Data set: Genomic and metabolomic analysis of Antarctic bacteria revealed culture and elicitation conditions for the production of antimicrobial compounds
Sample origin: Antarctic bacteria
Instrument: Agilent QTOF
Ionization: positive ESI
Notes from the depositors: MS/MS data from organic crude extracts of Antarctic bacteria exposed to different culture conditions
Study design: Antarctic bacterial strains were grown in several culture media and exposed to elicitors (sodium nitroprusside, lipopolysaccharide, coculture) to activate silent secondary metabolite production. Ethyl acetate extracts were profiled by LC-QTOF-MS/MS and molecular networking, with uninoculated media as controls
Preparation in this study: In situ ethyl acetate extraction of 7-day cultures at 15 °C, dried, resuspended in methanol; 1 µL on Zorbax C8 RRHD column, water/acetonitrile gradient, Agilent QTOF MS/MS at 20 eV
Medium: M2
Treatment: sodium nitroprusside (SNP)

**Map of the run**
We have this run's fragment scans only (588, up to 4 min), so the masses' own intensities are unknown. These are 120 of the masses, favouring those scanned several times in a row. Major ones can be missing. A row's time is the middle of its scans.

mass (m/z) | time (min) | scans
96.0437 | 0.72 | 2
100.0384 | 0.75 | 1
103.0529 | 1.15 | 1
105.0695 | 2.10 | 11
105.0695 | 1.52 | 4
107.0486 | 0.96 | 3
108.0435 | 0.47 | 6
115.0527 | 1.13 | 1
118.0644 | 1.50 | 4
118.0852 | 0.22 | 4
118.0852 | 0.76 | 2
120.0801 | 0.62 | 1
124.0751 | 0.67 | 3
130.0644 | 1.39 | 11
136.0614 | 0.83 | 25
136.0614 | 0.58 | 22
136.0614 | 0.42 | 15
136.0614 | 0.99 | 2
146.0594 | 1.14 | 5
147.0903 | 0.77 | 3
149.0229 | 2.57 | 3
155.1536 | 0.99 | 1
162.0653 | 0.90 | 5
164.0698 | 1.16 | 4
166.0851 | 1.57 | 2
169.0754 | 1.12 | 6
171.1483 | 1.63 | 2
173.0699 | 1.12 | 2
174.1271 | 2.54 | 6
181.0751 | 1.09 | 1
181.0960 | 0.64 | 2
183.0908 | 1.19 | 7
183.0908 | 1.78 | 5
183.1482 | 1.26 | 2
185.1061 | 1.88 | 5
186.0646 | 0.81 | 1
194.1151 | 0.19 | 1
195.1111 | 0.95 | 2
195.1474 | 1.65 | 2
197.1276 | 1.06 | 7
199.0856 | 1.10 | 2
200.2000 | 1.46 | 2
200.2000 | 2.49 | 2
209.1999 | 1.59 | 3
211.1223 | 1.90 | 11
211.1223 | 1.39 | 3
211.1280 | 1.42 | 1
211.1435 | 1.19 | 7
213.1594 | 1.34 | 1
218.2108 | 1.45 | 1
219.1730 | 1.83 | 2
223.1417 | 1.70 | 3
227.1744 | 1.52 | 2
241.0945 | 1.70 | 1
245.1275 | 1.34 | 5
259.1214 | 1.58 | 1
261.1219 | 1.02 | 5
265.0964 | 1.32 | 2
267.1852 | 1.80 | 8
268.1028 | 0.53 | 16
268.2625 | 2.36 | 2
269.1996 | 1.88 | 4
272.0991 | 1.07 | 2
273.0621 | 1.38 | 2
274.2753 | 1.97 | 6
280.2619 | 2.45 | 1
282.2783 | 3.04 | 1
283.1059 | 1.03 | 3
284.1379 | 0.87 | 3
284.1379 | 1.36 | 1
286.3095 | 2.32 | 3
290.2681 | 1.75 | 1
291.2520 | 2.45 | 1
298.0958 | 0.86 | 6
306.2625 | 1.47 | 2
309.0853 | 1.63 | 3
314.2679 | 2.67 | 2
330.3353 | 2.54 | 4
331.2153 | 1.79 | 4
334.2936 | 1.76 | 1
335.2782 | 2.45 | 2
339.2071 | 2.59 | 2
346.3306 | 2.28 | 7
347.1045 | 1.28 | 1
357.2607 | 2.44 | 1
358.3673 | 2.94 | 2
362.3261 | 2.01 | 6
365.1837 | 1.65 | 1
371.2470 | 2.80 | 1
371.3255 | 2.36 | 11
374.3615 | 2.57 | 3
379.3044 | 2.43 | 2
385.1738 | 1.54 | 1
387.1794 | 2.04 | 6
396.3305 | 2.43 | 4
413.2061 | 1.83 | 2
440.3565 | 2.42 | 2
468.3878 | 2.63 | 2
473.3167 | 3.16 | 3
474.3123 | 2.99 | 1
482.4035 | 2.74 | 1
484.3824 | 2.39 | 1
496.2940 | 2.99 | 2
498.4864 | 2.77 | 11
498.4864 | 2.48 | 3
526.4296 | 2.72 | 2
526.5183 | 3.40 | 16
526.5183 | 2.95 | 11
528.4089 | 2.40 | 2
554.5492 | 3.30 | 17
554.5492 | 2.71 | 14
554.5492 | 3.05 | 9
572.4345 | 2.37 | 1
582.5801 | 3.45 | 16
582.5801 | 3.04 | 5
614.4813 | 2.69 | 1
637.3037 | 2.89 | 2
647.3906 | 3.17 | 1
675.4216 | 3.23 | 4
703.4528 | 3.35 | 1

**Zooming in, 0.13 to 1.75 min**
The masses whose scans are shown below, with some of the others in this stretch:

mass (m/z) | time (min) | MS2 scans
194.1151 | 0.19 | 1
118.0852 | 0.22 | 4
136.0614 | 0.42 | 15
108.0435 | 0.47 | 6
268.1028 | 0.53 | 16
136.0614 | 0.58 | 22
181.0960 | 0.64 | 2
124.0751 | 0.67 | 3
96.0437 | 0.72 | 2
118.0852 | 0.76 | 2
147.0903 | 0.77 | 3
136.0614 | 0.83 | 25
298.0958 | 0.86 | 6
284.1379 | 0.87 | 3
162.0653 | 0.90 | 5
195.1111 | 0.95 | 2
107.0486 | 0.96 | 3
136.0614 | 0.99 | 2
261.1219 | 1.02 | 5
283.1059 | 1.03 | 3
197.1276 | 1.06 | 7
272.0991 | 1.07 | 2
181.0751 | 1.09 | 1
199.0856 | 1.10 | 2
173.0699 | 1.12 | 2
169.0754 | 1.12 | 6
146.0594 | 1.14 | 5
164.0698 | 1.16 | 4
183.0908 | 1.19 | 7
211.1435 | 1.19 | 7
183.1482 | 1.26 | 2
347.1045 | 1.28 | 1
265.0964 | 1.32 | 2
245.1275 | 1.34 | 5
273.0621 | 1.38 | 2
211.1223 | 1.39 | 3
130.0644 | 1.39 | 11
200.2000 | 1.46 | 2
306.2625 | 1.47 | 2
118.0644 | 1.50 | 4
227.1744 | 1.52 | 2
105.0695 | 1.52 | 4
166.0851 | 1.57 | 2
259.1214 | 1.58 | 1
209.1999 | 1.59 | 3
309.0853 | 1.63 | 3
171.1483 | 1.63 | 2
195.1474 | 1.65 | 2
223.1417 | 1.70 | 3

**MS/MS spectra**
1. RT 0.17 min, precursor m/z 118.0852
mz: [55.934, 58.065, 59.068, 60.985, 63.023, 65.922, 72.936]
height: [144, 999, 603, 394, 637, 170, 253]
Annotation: Ion formula C5H12NO2+; adduct and structure open.

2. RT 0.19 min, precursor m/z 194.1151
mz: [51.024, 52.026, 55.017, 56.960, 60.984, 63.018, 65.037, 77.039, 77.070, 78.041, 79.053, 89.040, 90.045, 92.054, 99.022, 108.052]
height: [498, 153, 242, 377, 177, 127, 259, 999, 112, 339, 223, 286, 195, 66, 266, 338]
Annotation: Best ion formula, uncertain: C11H16NO2+. Confidence 0.76.
Peak formulas, by exact mass:
- 79.053: C6H7+
- 77.039: C6H5+
- 65.037: C5H5+
- 55.017: C3H3O+
- 51.024: C4H3+

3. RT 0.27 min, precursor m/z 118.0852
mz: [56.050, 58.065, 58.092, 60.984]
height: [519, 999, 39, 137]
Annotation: Ion formula C5H12NO2+; adduct and structure open. Confidence 0.98.
Peak formulas, by exact mass:
- 58.065: C3H8N+
- 56.050: C3H6N+

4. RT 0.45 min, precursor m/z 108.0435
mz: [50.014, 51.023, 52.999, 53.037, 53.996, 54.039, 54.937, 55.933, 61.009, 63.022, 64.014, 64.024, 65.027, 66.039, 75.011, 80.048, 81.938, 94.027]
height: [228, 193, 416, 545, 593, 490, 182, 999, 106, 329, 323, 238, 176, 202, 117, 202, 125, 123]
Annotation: Ion formula C6H6NO+; adduct and structure open. A better scan would help confirm this. Much of the strong signal is not assigned to this ion.

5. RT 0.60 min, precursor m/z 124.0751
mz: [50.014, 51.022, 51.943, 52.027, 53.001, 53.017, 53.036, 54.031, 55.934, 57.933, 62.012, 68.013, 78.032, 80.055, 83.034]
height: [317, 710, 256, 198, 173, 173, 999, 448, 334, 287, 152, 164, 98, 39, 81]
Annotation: Ion formula C7H10NO+; adduct and structure open. A better scan would help confirm this. Much of the strong signal is not assigned to this ion.

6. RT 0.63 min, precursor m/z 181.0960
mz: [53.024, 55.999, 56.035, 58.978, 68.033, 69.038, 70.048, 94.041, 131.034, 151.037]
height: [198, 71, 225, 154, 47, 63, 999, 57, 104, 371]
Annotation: Best ion formula, uncertain: C9H13N2O2+. A better scan would help confirm this. Much of the strong signal is not assigned to this ion.

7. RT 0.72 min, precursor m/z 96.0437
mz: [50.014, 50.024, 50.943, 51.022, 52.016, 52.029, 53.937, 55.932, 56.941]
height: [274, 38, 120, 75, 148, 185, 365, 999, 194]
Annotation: Best ion formula, uncertain: C5H6NO+. Much of the strong signal is not assigned to this ion.

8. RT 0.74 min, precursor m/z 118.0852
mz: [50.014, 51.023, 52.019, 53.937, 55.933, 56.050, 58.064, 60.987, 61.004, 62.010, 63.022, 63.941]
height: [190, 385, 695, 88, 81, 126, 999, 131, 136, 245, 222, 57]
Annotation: Ion formula C5H12NO2+; adduct and structure open. Confidence 0.98. Likely class: Carboxylic acids and derivatives. A better scan would help confirm this.
Peak formulas, by exact mass:
- 58.064: C3H8N+
- 56.050: C3H6N+
- 52.019: C3H2N+
- 51.023: C4H3+

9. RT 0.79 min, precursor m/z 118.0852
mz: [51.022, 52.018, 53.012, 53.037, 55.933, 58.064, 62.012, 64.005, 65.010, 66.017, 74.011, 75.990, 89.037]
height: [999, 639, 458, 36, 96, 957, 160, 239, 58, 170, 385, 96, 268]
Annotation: Ion formula C5H12NO2+; adduct and structure open. Confidence 1.00.
Peak formulas, by exact mass:
- 58.064: C3H8N+
- 52.018: C3H2N+
- 51.022: C4H3+

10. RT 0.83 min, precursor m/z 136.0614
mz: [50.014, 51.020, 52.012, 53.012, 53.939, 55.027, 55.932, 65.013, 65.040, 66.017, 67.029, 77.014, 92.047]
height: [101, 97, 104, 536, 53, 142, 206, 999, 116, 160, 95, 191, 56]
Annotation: Ion formula C5H6N5+; adduct and structure open. Confidence 1.00.
Peak formulas, by exact mass:
- 77.014: C4HN2+
- 67.029: C3H3N2+
- 65.013: C3HN2+
- 55.027: C2H3N2+
- 53.012: C2HN2+

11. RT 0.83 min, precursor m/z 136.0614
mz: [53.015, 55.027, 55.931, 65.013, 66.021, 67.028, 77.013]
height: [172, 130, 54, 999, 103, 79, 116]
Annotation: Tentative: Adenine (C5H5N5, [M+H]+), Nc1ncnc2[nH]cnc12, or a close isomer.
Peak formulas, by exact mass:
- 77.013: C4HN2+
- 67.028: C3H3N2+
- 65.013: C3HN2+
- 55.027: C2H3N2+
- 53.015: C2HN2+

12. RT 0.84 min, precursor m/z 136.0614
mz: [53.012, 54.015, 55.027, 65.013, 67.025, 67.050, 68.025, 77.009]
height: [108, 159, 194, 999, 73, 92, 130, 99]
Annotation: Ion formula C5H6N5+; adduct and structure open. Confidence 1.00.
Peak formulas, by exact mass:
- 65.013: C3HN2+
- 55.027: C2H3N2+
- 53.012: C2HN2+

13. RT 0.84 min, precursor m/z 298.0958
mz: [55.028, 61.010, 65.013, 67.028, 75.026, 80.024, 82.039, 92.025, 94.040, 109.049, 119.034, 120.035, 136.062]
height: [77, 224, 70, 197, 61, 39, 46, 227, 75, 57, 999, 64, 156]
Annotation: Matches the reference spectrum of 5'-methylthioadenosine. Formula C11H15N5O3S, ion [M+H]+, structure CSCC1OC(n2cnc3c(N)ncnc32)C(O)C1O.
Peak formulas, by exact mass:
- 136.062: C5H6N5+ protonated adenine
- 119.034: C5H3N4+
- 109.049: C4H5N4+
- 94.040: C4H4N3+
- 92.025: C4H2N3+
- 82.039: C3H4N3+
- 75.026: C3H7S+
- 67.028: C3H3N2+
- 65.013: C3HN2+
- 61.010: C2H5S+
- 55.028: C2H3N2+

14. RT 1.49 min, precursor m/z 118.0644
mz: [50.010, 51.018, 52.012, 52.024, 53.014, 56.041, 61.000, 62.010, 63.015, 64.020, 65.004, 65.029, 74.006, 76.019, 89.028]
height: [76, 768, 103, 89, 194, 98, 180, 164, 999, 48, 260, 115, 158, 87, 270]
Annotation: Best ion formula, uncertain: C8H8N+. Much of the strong signal is not assigned to this ion.

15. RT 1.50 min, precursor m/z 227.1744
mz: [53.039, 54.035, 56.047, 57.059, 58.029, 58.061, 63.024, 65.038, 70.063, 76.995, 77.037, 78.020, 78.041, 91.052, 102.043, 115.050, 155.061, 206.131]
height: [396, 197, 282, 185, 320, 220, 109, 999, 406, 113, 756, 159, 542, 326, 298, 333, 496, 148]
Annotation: Best ion formula, uncertain: C12H23N2O2+. A better scan would help confirm this. Confidence 0.70.
Peak formulas, by exact mass:
- 115.050: C4H7N2O2+
- 91.052: C7H7+
- 65.038: C5H5+
- 63.024: C5H3+
- 58.029: C2H4NO+
- 54.035: C3H4N+
- 53.039: C4H5+
Candidates for C12H22N2O2 [M+H]+, with the chance of each:
- 1-N,2-N-bis(prop-2-enoxy)cyclohexane-1,2-diamine, C=CCONC1CCCCC1NOCC=C (0.10)
- CC(=NOCC(O)CNC(C)(C)C)C1C=C1 (in silico) (0.08)
- none of these (0.82)

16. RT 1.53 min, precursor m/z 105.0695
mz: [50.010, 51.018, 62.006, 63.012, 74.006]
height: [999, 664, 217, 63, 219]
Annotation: Ion formula C8H9+; adduct and structure open. Much of the strong signal is not assigned to this ion.

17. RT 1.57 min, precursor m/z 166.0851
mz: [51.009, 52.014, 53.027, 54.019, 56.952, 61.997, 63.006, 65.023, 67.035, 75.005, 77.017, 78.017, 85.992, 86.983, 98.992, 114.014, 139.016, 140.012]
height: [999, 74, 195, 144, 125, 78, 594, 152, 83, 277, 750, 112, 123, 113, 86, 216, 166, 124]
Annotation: Ion formula C9H12NO2+; adduct and structure open. A better scan would help confirm this. Much of the strong signal is not assigned to this ion.

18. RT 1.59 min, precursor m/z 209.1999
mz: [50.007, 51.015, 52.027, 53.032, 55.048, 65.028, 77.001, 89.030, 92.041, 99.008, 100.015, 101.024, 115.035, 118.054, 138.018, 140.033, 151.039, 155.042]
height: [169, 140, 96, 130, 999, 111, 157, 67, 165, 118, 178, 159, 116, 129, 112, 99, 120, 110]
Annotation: Best ion formula, uncertain: C13H25N2+. A better scan would help confirm this. Much of the strong signal is not assigned to this ion.

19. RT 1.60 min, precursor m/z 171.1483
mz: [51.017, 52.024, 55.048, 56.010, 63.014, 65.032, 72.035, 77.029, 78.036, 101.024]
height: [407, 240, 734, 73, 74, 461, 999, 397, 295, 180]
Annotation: Best ion formula, uncertain: C9H19N2O+. A better scan would help confirm this. Much of the strong signal is not assigned to this ion.

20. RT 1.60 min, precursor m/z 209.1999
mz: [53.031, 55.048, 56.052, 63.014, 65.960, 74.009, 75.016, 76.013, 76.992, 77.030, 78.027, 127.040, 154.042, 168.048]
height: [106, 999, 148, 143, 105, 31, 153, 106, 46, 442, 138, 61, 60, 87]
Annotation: Best ion formula, uncertain: C13H25N2+. A better scan would help confirm this. Much of the strong signal is not assigned to this ion.

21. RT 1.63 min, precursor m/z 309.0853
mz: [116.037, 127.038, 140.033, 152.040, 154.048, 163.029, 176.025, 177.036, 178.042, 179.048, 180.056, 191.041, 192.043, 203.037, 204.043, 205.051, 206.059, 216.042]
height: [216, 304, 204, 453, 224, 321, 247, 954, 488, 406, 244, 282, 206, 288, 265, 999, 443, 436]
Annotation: Likely formula C17H12N2O4 ([M+H]+, ion C17H13N2O4+). A better scan would help confirm this. Confidence 0.89.
Peak formulas, by exact mass:
- 206.059: C14H8NO+
- 179.048: C13H7O+
- 154.048: C7H8NO3+
- 140.033: C6H6NO3+
- 127.038: C6H7O3+
Candidates for C17H12N2O4 [M+H]+, with the chance of each:
- Flazin, O=C(O)c1cc2c([nH]c3ccccc32)c(-c2ccc(CO)o2)n1 (0.32)
- O=C(O)C(=Cc1c[nH]c2ncccc12)c1ccc2c(c1)OCO2 (0.03)
- none of these (0.65)

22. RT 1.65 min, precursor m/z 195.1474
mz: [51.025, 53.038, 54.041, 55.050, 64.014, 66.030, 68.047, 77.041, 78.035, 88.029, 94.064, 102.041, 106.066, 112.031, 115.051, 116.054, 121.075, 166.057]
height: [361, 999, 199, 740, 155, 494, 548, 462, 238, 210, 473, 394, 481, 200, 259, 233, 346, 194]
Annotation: Best ion formula, uncertain: C11H19N2O+. Much of the strong signal is not assigned to this ion.

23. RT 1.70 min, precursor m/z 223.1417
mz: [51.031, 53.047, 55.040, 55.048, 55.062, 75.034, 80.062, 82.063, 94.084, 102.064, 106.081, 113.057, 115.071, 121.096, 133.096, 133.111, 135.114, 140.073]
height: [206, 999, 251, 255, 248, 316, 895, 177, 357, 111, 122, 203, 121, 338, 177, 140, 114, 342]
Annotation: Best ion formula, uncertain: C12H19N2O2+. A better scan would help confirm this.

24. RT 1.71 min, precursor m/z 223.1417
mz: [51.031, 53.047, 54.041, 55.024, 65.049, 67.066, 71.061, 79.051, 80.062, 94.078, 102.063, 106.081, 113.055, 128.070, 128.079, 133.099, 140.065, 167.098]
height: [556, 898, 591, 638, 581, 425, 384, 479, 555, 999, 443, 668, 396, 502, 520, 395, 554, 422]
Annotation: Best ion formula, uncertain: C12H19N2O2+. A better scan would help confirm this.

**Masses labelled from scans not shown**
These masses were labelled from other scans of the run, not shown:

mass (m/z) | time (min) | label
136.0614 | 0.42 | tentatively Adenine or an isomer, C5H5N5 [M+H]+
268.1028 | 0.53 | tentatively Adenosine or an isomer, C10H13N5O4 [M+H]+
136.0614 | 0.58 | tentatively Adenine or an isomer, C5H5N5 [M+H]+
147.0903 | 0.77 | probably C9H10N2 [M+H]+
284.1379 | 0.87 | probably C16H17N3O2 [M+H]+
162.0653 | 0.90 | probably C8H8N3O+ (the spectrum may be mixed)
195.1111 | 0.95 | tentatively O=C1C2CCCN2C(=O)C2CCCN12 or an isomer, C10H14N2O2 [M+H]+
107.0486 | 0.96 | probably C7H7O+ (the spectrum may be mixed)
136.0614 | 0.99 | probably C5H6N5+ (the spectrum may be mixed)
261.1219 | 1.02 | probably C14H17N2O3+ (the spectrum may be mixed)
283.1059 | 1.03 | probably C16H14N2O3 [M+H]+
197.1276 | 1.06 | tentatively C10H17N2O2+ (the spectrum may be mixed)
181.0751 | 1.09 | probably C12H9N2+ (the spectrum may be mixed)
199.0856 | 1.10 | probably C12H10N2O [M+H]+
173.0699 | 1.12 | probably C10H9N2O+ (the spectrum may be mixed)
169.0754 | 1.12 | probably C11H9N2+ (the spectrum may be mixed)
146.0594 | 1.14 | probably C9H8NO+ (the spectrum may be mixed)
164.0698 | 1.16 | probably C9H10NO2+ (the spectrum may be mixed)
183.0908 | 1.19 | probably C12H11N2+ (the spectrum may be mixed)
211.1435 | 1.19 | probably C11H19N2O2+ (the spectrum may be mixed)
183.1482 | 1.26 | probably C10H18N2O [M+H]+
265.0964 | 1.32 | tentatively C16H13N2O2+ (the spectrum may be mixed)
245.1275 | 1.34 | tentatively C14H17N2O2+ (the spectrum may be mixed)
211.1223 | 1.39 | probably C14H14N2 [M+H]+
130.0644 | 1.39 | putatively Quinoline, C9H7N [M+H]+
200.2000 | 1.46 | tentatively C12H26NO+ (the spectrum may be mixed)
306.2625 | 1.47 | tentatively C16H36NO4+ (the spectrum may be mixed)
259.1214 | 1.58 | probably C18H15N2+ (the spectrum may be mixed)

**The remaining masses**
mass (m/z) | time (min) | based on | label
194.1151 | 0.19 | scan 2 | tentatively C11H16NO2+
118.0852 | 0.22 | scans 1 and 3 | probably C5H12NO2+
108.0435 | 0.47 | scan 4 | probably C6H6NO+ (the spectrum may be mixed)
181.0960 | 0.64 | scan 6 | tentatively C9H13N2O2+ (the spectrum may be mixed)
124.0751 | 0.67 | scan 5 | probably C7H10NO+ (the spectrum may be mixed)
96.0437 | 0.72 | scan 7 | tentatively C5H6NO+ (the spectrum may be mixed)
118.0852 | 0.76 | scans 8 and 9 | probably C5H12NO2+
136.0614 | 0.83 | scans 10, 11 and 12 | tentatively Adenine or an isomer, C5H5N5 [M+H]+
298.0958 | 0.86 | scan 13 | putatively 5'-methylthioadenosine, C11H15N5O3S [M+H]+
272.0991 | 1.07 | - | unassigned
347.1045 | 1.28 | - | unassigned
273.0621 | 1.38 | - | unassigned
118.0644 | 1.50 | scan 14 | tentatively C8H8N+ (the spectrum may be mixed)
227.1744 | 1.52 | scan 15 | tentatively C12H23N2O2+
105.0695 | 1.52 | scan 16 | probably C8H9+ (the spectrum may be mixed)
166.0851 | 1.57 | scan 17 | probably C9H12NO2+ (the spectrum may be mixed)
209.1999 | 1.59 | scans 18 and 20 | tentatively C13H25N2+ (the spectrum may be mixed)
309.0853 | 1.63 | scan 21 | probably C17H12N2O4 [M+H]+
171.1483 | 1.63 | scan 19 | tentatively C9H19N2O+ (the spectrum may be mixed)
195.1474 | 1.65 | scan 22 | tentatively C11H19N2O+ (the spectrum may be mixed)
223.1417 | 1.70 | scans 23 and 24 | tentatively C12H19N2O2+